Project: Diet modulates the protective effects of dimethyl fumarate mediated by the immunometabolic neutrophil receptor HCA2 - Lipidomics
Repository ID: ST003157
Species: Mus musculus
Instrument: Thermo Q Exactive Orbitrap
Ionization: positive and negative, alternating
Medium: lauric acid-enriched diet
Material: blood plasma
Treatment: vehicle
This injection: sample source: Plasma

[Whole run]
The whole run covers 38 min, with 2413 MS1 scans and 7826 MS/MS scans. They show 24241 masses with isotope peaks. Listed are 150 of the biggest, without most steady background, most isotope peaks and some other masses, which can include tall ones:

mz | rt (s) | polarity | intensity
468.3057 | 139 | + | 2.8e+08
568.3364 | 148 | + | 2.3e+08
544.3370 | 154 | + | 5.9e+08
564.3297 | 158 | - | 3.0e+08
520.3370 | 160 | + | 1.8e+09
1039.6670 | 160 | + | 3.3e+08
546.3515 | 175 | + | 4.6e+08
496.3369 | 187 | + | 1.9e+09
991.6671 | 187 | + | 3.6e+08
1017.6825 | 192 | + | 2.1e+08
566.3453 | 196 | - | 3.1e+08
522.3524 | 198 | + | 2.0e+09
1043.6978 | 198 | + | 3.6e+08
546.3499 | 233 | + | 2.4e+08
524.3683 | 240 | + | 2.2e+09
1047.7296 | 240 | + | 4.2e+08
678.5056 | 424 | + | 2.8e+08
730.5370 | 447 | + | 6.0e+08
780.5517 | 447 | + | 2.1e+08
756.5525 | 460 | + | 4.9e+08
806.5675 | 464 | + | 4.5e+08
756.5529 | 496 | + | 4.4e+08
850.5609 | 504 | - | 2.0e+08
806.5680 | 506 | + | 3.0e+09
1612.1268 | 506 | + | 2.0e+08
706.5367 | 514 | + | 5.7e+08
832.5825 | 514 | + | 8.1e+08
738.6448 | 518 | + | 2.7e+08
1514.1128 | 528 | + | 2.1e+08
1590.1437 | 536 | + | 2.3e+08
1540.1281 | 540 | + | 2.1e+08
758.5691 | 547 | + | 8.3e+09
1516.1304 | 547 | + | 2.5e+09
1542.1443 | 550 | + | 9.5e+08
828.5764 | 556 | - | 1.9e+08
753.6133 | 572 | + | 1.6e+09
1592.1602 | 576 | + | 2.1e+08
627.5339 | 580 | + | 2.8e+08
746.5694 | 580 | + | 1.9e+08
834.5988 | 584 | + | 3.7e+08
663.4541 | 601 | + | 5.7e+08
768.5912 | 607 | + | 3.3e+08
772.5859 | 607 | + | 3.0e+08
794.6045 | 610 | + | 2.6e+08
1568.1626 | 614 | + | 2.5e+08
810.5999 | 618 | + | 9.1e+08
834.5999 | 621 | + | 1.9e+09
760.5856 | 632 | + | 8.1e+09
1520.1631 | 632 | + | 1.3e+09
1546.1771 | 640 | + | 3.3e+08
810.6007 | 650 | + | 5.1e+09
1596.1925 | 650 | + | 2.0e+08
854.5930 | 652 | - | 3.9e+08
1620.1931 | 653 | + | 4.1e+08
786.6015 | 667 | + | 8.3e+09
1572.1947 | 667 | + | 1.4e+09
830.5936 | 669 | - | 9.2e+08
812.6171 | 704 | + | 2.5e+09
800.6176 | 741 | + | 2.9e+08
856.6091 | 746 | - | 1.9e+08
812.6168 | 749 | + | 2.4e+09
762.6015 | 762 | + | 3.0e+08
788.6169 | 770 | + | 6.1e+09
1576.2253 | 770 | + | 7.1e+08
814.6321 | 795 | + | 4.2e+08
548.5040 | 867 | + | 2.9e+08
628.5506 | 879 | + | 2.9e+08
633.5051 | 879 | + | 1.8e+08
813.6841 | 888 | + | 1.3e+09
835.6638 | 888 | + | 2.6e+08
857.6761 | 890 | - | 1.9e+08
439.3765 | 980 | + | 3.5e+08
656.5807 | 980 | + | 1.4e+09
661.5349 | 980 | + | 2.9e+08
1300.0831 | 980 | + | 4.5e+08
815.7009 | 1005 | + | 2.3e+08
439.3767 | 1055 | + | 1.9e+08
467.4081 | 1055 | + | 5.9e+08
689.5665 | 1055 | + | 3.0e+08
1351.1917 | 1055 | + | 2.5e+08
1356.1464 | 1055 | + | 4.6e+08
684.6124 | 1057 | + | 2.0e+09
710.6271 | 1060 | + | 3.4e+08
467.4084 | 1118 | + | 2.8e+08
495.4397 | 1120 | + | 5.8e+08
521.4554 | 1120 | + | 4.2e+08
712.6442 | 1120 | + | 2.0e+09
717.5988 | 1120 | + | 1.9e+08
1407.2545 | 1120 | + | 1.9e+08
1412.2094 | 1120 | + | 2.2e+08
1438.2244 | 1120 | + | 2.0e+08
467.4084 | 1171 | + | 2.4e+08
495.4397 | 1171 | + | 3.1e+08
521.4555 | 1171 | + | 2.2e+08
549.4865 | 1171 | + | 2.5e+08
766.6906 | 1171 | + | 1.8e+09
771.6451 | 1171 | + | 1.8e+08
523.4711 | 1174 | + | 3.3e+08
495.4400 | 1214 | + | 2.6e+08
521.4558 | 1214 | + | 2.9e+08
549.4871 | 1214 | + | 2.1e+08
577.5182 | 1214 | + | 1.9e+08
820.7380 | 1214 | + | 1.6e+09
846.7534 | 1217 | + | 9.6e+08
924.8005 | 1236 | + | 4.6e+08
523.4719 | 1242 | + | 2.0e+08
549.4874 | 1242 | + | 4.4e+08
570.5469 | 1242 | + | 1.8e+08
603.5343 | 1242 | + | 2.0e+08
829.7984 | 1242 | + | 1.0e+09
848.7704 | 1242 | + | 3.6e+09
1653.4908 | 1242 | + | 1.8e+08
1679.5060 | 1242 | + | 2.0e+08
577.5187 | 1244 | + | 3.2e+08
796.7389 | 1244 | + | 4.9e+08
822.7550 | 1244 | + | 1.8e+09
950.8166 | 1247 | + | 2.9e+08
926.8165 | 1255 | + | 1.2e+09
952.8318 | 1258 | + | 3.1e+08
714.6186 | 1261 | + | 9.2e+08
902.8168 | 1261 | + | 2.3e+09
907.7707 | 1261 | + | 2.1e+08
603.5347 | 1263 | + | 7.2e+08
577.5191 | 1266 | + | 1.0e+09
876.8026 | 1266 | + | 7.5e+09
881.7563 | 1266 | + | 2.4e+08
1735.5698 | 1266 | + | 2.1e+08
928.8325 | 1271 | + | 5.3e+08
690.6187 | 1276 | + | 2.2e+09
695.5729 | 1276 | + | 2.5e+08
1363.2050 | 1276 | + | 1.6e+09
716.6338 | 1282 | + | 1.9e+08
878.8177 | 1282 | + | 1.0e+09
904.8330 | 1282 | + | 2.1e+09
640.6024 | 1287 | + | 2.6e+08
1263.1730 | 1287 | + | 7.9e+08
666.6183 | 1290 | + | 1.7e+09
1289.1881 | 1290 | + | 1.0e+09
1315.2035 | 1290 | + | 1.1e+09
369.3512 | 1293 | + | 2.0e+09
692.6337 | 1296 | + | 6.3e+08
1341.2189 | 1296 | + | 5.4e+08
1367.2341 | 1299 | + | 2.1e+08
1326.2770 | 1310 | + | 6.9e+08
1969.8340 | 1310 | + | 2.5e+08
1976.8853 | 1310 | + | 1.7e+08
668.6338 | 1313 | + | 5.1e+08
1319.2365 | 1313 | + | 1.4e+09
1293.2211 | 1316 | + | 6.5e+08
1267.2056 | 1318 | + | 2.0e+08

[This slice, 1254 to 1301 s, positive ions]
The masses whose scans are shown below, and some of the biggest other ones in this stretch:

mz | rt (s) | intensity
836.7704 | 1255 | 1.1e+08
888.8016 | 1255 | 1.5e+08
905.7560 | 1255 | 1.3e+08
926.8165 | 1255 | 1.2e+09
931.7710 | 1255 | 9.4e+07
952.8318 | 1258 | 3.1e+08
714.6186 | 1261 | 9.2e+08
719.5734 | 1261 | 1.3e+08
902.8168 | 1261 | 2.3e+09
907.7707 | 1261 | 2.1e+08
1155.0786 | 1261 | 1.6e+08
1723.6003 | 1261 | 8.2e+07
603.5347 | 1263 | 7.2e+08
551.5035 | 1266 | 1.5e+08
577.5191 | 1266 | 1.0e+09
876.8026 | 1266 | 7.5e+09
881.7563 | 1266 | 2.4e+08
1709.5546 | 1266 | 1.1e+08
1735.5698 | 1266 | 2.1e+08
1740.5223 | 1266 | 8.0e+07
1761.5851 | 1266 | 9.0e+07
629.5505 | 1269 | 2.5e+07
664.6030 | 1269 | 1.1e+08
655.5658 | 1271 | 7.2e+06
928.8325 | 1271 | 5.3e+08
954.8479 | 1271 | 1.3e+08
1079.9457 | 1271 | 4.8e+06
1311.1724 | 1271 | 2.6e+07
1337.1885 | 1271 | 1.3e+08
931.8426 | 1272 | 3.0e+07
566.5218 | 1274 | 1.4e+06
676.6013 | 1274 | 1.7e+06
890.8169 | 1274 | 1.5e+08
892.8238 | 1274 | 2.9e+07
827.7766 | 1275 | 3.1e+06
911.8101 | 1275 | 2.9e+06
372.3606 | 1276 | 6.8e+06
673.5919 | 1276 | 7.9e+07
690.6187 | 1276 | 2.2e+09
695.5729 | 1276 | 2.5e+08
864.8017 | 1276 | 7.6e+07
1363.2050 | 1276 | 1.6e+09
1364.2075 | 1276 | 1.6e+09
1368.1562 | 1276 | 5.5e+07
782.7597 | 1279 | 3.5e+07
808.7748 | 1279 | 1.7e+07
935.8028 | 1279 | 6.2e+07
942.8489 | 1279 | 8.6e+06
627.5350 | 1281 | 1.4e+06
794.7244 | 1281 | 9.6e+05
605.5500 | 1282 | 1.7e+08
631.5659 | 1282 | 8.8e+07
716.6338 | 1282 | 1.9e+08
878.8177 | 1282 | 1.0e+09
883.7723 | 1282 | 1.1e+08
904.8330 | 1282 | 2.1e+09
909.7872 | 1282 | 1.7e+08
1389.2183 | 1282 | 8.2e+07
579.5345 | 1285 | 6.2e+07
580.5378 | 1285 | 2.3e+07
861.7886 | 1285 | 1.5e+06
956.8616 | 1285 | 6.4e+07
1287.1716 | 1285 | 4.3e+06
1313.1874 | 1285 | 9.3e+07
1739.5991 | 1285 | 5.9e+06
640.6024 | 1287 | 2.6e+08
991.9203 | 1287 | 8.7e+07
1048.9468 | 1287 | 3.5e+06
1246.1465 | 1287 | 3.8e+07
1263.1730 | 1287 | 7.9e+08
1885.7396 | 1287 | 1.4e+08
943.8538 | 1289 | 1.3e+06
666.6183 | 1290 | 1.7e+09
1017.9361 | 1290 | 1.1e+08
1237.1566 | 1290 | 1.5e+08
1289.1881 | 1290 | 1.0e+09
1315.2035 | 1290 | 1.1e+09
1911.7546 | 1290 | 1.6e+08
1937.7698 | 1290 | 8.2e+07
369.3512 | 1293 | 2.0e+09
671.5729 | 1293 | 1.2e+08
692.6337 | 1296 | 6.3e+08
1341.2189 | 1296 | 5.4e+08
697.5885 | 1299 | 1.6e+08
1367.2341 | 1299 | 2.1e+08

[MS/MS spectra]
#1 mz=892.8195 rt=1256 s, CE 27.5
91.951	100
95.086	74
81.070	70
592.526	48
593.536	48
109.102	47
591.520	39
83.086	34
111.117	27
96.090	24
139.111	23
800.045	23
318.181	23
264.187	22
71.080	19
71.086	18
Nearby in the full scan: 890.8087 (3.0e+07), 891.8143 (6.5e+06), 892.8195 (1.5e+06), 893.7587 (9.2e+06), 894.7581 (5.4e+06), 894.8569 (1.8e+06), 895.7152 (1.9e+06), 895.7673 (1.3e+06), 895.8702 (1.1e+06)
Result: Small ions: 111.117 C8H15+, 109.102 C8H13+, 95.086 C7H11+, 83.086 C6H11+, 81.070 C6H9+, 71.086 C5H11+. No confident formula. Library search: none.

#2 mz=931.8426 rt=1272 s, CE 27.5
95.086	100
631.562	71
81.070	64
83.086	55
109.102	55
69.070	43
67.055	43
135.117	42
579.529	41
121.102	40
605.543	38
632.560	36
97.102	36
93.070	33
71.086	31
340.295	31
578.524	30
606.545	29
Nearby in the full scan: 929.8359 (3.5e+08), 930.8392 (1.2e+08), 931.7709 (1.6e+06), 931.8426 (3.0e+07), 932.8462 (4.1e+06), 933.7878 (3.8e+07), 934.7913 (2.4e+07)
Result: The ion is C58H111N2O6+. This ion alone may not settle the call. (p = 0.98).
Fragment ions: 632.560 C40H74NO4+ | 631.562 C36H75N2O6+ | 606.545 C38H72NO4+ | 135.117 C10H15+ | 121.102 C9H13+ | 109.102 C8H13+ | 97.102 C7H13+ | 95.086 C7H11+ | 93.070 C7H9+ | 83.086 C6H11+ | 81.070 C6H9+ | 71.086 C5H11+ | 69.070 C5H9+ | 67.055 C5H7+

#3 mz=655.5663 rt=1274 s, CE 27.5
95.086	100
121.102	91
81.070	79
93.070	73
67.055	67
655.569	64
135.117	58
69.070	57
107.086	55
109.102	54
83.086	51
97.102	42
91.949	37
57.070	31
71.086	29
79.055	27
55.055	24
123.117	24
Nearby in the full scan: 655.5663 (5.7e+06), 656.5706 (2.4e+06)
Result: Candidate ion formulas, none certain: C43H75O4+ 0.61. Top candidate: [M+H]+ of C43H74O4. Assuming C43H75O4+: peaks explained: 135.117 C10H15+, 123.117 C9H15+, 121.102 C9H13+, 109.102 C8H13+, 107.086 C8H11+, 97.102 C7H13+, 95.086 C7H11+, 93.070 C7H9+, 83.086 C6H11+, 81.070 C6H9+, 79.055 C6H7+, 71.086 C5H11+, 69.070 C5H9+, 67.055 C5H7+, 57.070 C4H9+, 55.055 C4H7+. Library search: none.

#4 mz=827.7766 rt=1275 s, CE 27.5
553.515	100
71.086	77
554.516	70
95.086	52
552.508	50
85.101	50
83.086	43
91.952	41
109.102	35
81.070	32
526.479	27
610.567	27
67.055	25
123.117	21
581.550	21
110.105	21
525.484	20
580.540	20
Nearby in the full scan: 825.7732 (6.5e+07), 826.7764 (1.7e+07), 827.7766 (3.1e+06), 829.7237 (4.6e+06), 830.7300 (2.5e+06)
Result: Small ions: 123.117 C9H15+, 109.102 C8H13+, 95.086 C7H11+, 85.101 C6H13+, 83.086 C6H11+, 81.070 C6H9+, 71.086 C5H11+, 67.055 C5H7+. No confident formula. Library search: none.

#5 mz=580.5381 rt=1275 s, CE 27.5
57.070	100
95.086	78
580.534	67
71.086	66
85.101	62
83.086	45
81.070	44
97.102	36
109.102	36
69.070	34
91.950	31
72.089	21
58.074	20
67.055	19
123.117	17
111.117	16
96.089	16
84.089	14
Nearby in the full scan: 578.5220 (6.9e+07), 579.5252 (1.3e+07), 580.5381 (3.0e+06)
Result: Tentative composition C37H71O4+.

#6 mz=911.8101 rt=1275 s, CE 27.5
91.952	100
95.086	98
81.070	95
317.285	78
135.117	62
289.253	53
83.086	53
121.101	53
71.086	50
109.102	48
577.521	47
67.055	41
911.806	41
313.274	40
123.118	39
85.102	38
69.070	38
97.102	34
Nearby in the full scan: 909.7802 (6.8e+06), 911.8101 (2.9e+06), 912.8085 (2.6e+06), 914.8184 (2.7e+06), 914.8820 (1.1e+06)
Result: The ion is C59H107O6+. This ion alone may not settle the call. (p = 0.91).
Fragment ions: 911.806 C59H107O6+ precursor | 577.521 C37H69O4+ | 317.285 C22H37O+ | 313.274 C19H37O3+ | 289.253 C20H33O+ | 135.117 C10H15+ | 123.118 C9H15+ | 121.101 C9H13+ | 109.102 C8H13+ | 97.102 C7H13+ | 95.086 C7H11+ | 85.102 C6H13+ | 83.086 C6H11+ | 81.070 C6H9+ | 71.086 C5H11+ | 69.070 C5H9+ | 67.055 C5H7+

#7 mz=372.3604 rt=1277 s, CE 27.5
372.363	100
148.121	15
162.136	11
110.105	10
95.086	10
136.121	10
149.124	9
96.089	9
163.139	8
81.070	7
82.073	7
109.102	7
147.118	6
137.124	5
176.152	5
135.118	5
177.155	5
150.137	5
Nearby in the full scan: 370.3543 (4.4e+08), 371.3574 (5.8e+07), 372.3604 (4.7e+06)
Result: Small ions: 147.118 C11H15+, 135.118 C10H15+, 109.102 C8H13+, 95.086 C7H11+, 81.070 C6H9+. No confident formula. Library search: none.

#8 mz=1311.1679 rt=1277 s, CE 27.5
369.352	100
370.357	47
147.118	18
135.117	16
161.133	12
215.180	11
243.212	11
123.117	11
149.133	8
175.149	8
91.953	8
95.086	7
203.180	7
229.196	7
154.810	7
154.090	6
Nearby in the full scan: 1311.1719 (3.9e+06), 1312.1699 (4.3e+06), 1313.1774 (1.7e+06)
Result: Likely the lipid CE 18:3 (C45H74O2, [2M+NH4]+). This ion alone may not settle the call. (p = 0.84).
Fragment ions: 369.352 C27H45+ | 243.212 C18H27+ | 229.196 C17H25+ | 215.180 C16H23+ | 203.180 C15H23+ | 175.149 C13H19+ | 161.133 C12H17+ | 149.133 C11H17+ | 147.118 C11H15+ | 135.117 C10H15+ | 123.117 C9H15+ | 95.086 C7H11+

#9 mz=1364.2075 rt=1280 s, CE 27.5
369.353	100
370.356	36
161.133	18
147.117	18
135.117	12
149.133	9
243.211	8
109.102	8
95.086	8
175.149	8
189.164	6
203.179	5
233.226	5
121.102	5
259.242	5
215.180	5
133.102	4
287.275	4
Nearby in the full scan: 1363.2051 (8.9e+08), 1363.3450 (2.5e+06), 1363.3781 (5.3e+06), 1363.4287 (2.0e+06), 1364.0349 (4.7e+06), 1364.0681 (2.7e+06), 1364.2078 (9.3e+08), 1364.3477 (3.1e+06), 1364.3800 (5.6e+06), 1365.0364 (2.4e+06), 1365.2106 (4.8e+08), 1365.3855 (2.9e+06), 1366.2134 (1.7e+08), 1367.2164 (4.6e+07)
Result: Small ions: 161.133 C12H17+, 149.133 C11H17+, 147.117 C11H15+, 135.117 C10H15+, 121.102 C9H13+, 109.102 C8H13+, 95.086 C7H11+. No confident formula. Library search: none.

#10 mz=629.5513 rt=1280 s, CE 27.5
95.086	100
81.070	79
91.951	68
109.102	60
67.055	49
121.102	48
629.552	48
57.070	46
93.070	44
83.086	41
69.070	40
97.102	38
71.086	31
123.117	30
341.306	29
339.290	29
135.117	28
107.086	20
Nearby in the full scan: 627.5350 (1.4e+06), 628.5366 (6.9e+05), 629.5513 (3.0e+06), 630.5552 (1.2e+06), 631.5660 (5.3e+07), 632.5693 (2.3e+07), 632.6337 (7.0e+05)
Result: Tentative composition C41H73O4+.
Fragment ions: 629.552 C41H73O4+ precursor | 341.306 C21H41O3+ | 339.290 C21H39O3+ | 135.117 C10H15+ | 123.117 C9H15+ | 121.102 C9H13+ | 109.102 C8H13+ | 107.086 C8H11+ | 97.102 C7H13+ | 95.086 C7H11+ | 93.070 C7H9+ | 83.086 C6H11+ | 81.070 C6H9+ | 71.086 C5H11+ | 69.070 C5H9+ | 67.055 C5H7+ | 57.070 C4H9+

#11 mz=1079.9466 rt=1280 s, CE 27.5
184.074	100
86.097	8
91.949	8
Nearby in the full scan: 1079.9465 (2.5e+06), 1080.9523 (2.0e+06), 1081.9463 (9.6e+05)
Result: Tentative composition C65H128N2O7P+. (p = 0.71).
Fragment ions: 184.074 C5H15NO4P+ | 86.097 C5H12N+

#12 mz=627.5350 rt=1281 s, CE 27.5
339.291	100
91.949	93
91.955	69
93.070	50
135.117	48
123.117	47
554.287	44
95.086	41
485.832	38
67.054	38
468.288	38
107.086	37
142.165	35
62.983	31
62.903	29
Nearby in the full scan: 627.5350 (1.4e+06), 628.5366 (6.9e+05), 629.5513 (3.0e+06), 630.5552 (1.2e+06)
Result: Tentative composition C41H71O4+. A better scan would help confirm this. Some main peaks are unassigned, so the spectrum may be mixed.

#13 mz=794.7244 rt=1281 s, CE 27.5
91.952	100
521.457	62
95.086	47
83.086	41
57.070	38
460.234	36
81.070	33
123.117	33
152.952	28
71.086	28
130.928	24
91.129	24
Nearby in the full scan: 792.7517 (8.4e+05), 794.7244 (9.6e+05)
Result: Tentative composition C49H96NO6+. (p = 0.71).
Fragment ions: 521.457 C33H61O4+ | 123.117 C9H15+ | 95.086 C7H11+ | 83.086 C6H11+ | 81.070 C6H9+ | 71.086 C5H11+ | 57.070 C4H9+

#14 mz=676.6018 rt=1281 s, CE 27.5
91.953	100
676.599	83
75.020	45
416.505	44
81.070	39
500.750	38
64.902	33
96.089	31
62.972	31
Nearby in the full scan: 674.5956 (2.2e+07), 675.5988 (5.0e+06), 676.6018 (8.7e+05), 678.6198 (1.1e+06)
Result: Likely inorganic or metal-containing ion. (p = 0.65)

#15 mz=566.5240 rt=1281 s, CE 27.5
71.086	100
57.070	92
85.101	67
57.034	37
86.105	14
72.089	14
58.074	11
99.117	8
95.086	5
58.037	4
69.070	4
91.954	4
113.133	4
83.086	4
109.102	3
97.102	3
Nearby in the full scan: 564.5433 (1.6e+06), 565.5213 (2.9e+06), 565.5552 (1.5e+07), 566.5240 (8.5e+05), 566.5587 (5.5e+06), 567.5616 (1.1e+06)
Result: Tentative composition C36H69O4+. The spectrum may be mixed.

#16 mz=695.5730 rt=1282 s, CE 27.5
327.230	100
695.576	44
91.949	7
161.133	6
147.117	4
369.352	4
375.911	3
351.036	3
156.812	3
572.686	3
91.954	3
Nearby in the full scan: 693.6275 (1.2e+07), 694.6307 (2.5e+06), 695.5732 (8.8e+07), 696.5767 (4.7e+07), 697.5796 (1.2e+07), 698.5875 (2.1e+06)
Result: A weak lead: CE 20:4, C47H76O2, [M+Na]+. (p = 0.60).
Fragment ions: 695.576 C47H76NaO2+ precursor | 161.133 C12H17+ | 147.117 C11H15+

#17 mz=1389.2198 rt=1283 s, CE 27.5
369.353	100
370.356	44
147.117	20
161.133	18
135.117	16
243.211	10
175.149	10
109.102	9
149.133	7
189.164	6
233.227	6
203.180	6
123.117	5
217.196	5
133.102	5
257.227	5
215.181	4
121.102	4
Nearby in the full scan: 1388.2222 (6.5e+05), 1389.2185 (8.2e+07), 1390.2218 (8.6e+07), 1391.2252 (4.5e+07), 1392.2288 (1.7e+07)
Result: Small ions: 161.133 C12H17+, 149.133 C11H17+, 147.117 C11H15+, 135.117 C10H15+, 123.117 C9H15+, 109.102 C8H13+. No confident formula. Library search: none.

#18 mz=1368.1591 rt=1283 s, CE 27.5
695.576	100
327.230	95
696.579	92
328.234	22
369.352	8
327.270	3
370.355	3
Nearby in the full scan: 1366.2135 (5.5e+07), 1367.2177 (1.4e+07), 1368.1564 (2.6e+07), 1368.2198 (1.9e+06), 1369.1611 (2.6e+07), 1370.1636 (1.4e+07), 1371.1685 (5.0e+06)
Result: Appears at about the same time as scan 16, and the two masses fit one molecule, C47H76O2, as [M+Na]+ there and [2M+Na]+ here. The ion is then C94H152NaO4+.

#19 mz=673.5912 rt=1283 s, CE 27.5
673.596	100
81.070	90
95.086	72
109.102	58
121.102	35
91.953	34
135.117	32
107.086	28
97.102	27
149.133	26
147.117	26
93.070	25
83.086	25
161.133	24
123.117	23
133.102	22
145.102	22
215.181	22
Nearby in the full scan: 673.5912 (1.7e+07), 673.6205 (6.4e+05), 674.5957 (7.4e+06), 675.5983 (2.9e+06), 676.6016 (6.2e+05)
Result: Elutes with scan 16, and together they fit one molecule, C47H76O2, as [M+Na]+ there and [M+H]+ here. Likely the lipid CE 20:4 (C47H76O2, [M+H]+). (p = 0.81).
Fragment ions: 673.596 C47H77O2+ precursor | 215.181 C16H23+ | 161.133 C12H17+ | 149.133 C11H17+ | 147.117 C11H15+ | 145.102 C11H13+ | 135.117 C10H15+ | 133.102 C10H13+ | 123.117 C9H15+ | 121.102 C9H13+ | 109.102 C8H13+ | 107.086 C8H11+ | 97.102 C7H13+ | 95.086 C7H11+ | 93.070 C7H9+ | 83.086 C6H11+ | 81.070 C6H9+

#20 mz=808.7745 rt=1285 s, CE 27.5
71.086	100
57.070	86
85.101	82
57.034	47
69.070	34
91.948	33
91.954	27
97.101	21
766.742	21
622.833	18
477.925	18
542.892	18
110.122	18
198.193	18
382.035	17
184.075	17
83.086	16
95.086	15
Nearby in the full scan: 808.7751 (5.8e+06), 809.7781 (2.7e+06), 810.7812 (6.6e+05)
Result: Tentative composition C51H102NO5+.
Fragment ions: 97.101 C7H13+ | 95.086 C7H11+ | 85.101 C6H13+ | 83.086 C6H11+ | 71.086 C5H11+ | 69.070 C5H9+ | 57.070 C4H9+ | 57.034 C3H5O+

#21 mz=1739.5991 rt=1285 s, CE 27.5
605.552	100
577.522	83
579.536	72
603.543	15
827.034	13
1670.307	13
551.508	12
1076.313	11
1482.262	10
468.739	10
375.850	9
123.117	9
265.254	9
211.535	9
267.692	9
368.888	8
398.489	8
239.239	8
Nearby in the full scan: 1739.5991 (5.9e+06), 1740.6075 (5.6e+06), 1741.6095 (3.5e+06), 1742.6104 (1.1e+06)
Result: The ion is C110H212NO12+. This ion alone may not settle the call. Some main peaks are unassigned, so the spectrum may be mixed.

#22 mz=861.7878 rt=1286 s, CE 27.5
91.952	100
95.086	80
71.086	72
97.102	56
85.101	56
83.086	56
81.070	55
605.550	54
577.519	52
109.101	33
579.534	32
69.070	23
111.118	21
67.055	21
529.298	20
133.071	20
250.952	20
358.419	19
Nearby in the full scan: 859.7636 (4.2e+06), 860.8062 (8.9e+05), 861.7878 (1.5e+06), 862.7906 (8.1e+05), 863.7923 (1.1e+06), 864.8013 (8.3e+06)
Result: Tentative composition C55H105O6+. (p = 0.72).
Fragment ions: 605.550 C39H73O4+ | 579.534 C37H71O4+ | 577.519 C37H69O4+ | 111.118 C8H15+ | 109.101 C8H13+ | 97.102 C7H13+ | 95.086 C7H11+ | 85.101 C6H13+ | 83.086 C6H11+ | 81.070 C6H9+ | 71.086 C5H11+ | 69.070 C5H9+ | 67.055 C5H7+

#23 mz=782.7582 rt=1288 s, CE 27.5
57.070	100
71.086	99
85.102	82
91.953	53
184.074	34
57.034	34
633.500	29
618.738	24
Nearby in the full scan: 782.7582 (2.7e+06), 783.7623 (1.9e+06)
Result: Small ions: 85.102 C6H13+, 71.086 C5H11+, 57.070 C4H9+, 57.034 C3H5O+. No confident formula. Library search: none.

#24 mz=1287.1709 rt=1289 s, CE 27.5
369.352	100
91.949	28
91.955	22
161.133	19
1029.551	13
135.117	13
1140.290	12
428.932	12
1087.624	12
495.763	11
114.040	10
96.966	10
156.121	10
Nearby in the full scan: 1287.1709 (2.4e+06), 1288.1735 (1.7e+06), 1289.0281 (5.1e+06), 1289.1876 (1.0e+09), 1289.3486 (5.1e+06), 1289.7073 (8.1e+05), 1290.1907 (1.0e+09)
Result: Small ions: 161.133 C12H17+, 135.117 C10H15+. No confident formula. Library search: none.

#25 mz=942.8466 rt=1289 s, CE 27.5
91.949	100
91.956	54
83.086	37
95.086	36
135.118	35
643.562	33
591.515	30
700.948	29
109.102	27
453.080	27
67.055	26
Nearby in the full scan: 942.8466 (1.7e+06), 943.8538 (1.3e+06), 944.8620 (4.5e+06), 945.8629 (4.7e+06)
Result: Tentative composition C60H112NO6+.

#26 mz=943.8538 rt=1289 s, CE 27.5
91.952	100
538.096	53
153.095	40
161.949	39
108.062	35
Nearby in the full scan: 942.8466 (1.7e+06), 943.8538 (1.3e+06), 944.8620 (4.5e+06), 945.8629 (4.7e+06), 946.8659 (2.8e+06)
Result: Tentative composition C60H112NO6+. What was isolated is the M+1 isotope of that ion.

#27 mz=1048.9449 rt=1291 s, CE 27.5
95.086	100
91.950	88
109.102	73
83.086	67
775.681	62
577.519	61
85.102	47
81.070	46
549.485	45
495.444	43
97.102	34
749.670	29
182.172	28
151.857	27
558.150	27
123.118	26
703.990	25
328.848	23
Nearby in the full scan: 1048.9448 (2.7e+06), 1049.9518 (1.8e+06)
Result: Small ions: 123.118 C9H15+, 109.102 C8H13+, 97.102 C7H13+, 95.086 C7H11+, 85.102 C6H13+, 83.086 C6H11+, 81.070 C6H9+. No confident formula. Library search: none.

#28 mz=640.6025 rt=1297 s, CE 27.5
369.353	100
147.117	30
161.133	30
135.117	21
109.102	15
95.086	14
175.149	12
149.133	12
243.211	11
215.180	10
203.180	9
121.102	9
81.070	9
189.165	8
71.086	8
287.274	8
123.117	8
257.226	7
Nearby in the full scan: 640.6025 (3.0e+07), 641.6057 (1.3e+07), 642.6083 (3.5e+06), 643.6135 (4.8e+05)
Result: CE 16:1, C43H74O2, [M+NH4]+; cholesteryl ester by its class-specific fragments. The chain is known only by its carbons and double bonds.
Fragment ions: 369.353 C27H45+ | 287.274 C21H35+ | 257.226 C19H29+ | 243.211 C18H27+ | 215.180 C16H23+ | 203.180 C15H23+ | 189.165 C14H21+ | 175.149 C13H19+ | 161.133 C12H17+ | 149.133 C11H17+ | 147.117 C11H15+ | 135.117 C10H15+ | 123.117 C9H15+ | 121.102 C9H13+ | 109.102 C8H13+ | 95.086 C7H11+ | 81.070 C6H9+ | 71.086 C5H11+

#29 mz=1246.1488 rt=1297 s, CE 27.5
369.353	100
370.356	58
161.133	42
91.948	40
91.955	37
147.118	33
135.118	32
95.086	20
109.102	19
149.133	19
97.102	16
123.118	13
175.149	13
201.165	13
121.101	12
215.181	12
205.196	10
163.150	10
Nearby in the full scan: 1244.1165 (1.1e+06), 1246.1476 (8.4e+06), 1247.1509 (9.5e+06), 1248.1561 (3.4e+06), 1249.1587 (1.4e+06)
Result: Comes out with scan 28, and together they fit one molecule, C43H74O2, as [M+NH4]+ there and [2M+H]+ here. Likely the lipid CE 16:1 (C43H74O2, [2M+H]+). This ion alone may not settle the call. (p = 0.86).
Fragment ions: 369.353 C27H45+ | 215.181 C16H23+ | 205.196 C15H25+ | 201.165 C15H21+ | 175.149 C13H19+ | 163.150 C12H19+ | 161.133 C12H17+ | 149.133 C11H17+ | 147.118 C11H15+ | 135.118 C10H15+ | 123.118 C9H15+ | 121.101 C9H13+ | 109.102 C8H13+ | 97.102 C7H13+ | 95.086 C7H11+

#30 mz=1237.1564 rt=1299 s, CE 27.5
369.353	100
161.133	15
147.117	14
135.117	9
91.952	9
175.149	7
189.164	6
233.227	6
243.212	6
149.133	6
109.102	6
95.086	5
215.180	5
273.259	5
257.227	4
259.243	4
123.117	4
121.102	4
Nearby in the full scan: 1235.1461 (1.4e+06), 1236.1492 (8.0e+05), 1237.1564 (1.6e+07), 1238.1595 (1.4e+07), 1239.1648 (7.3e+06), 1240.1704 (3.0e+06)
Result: Small ions: 161.133 C12H17+, 149.133 C11H17+, 147.117 C11H15+, 135.117 C10H15+, 109.102 C8H13+. No confident formula. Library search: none.

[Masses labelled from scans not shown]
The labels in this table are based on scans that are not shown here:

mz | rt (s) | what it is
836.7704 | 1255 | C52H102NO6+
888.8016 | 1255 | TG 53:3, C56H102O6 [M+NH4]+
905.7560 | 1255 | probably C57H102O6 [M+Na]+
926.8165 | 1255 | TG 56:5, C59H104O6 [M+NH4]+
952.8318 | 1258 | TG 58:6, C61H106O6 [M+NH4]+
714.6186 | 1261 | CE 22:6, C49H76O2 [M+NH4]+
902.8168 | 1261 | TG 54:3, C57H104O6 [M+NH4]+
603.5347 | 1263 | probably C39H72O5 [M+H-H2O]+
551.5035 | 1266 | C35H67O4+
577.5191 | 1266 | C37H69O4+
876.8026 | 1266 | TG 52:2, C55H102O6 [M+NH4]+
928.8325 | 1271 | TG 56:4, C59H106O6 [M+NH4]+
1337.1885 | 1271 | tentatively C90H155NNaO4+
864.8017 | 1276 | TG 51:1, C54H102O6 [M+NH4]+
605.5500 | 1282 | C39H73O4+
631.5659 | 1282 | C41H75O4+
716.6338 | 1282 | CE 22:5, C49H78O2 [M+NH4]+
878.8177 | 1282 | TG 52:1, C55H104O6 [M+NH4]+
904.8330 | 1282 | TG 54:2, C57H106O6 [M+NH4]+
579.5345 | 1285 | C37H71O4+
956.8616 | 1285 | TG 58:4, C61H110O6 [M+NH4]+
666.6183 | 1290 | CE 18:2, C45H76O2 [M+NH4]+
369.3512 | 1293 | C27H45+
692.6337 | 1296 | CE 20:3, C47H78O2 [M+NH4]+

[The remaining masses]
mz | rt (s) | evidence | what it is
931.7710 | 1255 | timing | probably [M+Na]+ of the molecule that gives 926.8165 (TG 56:5)
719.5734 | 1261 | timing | probably [M+Na]+ of the molecule that gives 714.6186 (CE 22:6)
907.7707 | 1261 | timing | probably [M+Na]+ of the molecule that gives 902.8168 (TG 54:3)
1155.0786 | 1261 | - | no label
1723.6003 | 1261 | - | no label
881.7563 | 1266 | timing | probably [M+Na]+ of the molecule that gives 876.8026 (TG 52:2)
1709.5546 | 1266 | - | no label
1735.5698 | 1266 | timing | probably [2M+NH4]+ of the molecule that gives 876.8026 (TG 52:2)
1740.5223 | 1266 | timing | probably [2M+Na]+ of the molecule that gives 876.8026 (TG 52:2)
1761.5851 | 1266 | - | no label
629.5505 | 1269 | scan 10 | tentatively C41H73O4+
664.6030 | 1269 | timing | probably [M+NH4]+ of the molecule that gives 1311.1724 (likely CE 18:3)
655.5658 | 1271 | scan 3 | no label
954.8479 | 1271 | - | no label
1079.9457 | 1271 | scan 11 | tentatively C65H128N2O7P+
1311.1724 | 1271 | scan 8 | likely CE 18:3, C45H74O2 [2M+NH4]+
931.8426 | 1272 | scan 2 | probably C58H111N2O6+
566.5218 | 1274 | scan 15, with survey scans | probably an isotope peak of 565.5193
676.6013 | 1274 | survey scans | probably an isotope peak of 673.5919
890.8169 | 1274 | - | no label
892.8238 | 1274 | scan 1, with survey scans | probably an isotope peak of 890.8169
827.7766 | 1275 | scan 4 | no label
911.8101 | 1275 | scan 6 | probably C59H107O6+
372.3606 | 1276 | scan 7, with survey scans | probably an isotope peak of 369.3513
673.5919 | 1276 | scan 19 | likely CE 20:4, C47H76O2 [M+H]+
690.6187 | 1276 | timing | probably [M+NH4]+ of the molecule that gives 673.5919 (likely CE 20:4)
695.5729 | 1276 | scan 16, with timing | probably [M+Na]+ of the molecule that gives 673.5919 (likely CE 20:4)
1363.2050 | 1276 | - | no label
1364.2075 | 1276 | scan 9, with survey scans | probably an isotope peak of 1363.2050
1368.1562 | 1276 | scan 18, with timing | probably [2M+Na]+ of the molecule that gives 673.5919 (likely CE 20:4)
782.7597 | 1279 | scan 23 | no label
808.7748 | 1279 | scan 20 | tentatively C51H102NO5+
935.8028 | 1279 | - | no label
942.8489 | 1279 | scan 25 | tentatively C60H112NO6+
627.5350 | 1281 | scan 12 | tentatively C41H71O4+ (the spectrum may be mixed)
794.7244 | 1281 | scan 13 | tentatively C49H96NO6+
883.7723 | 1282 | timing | probably [M+Na]+ of the molecule that gives 878.8177 (TG 52:1)
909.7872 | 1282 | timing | probably [M+Na]+ of the molecule that gives 904.8330 (TG 54:2)
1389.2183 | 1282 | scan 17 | no label
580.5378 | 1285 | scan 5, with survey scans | probably an isotope peak of 579.5345
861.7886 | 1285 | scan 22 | tentatively C55H105O6+
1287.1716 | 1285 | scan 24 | no label
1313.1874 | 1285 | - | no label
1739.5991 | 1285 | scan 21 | probably C110H212NO12+ (the spectrum may be mixed)
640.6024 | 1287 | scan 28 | CE 16:1, C43H74O2 [M+NH4]+
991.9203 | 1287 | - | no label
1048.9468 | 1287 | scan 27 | no label
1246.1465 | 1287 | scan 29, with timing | probably [2M+H]+ of the molecule that gives 640.6024 (CE 16:1)
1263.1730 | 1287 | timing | probably [2M+NH4]+ of the molecule that gives 640.6024 (CE 16:1)
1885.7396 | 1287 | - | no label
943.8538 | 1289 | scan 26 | perhaps an isotope peak of C60H112NO6+
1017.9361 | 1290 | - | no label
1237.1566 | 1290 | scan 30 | no label
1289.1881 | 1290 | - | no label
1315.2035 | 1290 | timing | probably [2M+NH4]+ of the molecule that gives 666.6183 (CE 18:2)
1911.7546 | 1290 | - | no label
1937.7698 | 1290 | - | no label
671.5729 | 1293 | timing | probably [M+Na]+ of the molecule that gives 666.6183 (CE 18:2)
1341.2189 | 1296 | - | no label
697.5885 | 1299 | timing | probably [M+Na]+ of the molecule that gives 692.6337 (CE 20:3)
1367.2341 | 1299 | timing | probably [2M+NH4]+ of the molecule that gives 692.6337 (CE 20:3)

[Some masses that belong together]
- At 1255 s, 2 masses probably come from one molecule, TG 56:5 (C59H104O6): 926.8165 [M+NH4]+ and 931.7710 [M+Na]+.
- At 1261 s, 2 masses probably come from one molecule, TG 54:3 (C57H104O6): 902.8168 [M+NH4]+ and 907.7707 [M+Na]+.
- At 1261 s, 2 masses probably come from one molecule, CE 22:6 (C49H76O2): 714.6186 [M+NH4]+ and 719.5734 [M+Na]+.
- At 1266 s, 4 masses probably come from one molecule, TG 52:2 (C55H102O6): 876.8026 [M+NH4]+, 881.7563 [M+Na]+, 1740.5223 [2M+Na]+ and 1735.5698 [2M+NH4]+.
- At 1271 s, 2 masses probably come from one molecule, likely CE 18:3 (C45H74O2): 1311.1724 [2M+NH4]+ and 664.6030 [M+NH4]+.
- At 1276 s, 4 masses probably come from one molecule, likely CE 20:4 (C47H76O2): 673.5919 [M+H]+, 695.5729 [M+Na]+, 690.6187 [M+NH4]+ and 1368.1562 [2M+Na]+.
- At 1282 s, 2 masses probably come from one molecule, TG 54:2 (C57H106O6): 904.8330 [M+NH4]+ and 909.7872 [M+Na]+.
- At 1282 s, 2 masses probably come from one molecule, TG 52:1 (C55H104O6): 878.8177 [M+NH4]+ and 883.7723 [M+Na]+.
- At 1287 s, 3 masses probably come from one molecule, CE 16:1 (C43H74O2): 640.6024 [M+NH4]+, 1246.1465 [2M+H]+ and 1263.1730 [2M+NH4]+.
- At 1290 s, 3 masses probably come from one molecule, CE 18:2 (C45H76O2): 666.6183 [M+NH4]+, 671.5729 [M+Na]+ and 1315.2035 [2M+NH4]+.
- At 1296 s, 3 masses probably come from one molecule, CE 20:3 (C47H78O2): 692.6337 [M+NH4]+, 697.5885 [M+Na]+ and 1367.2341 [2M+NH4]+.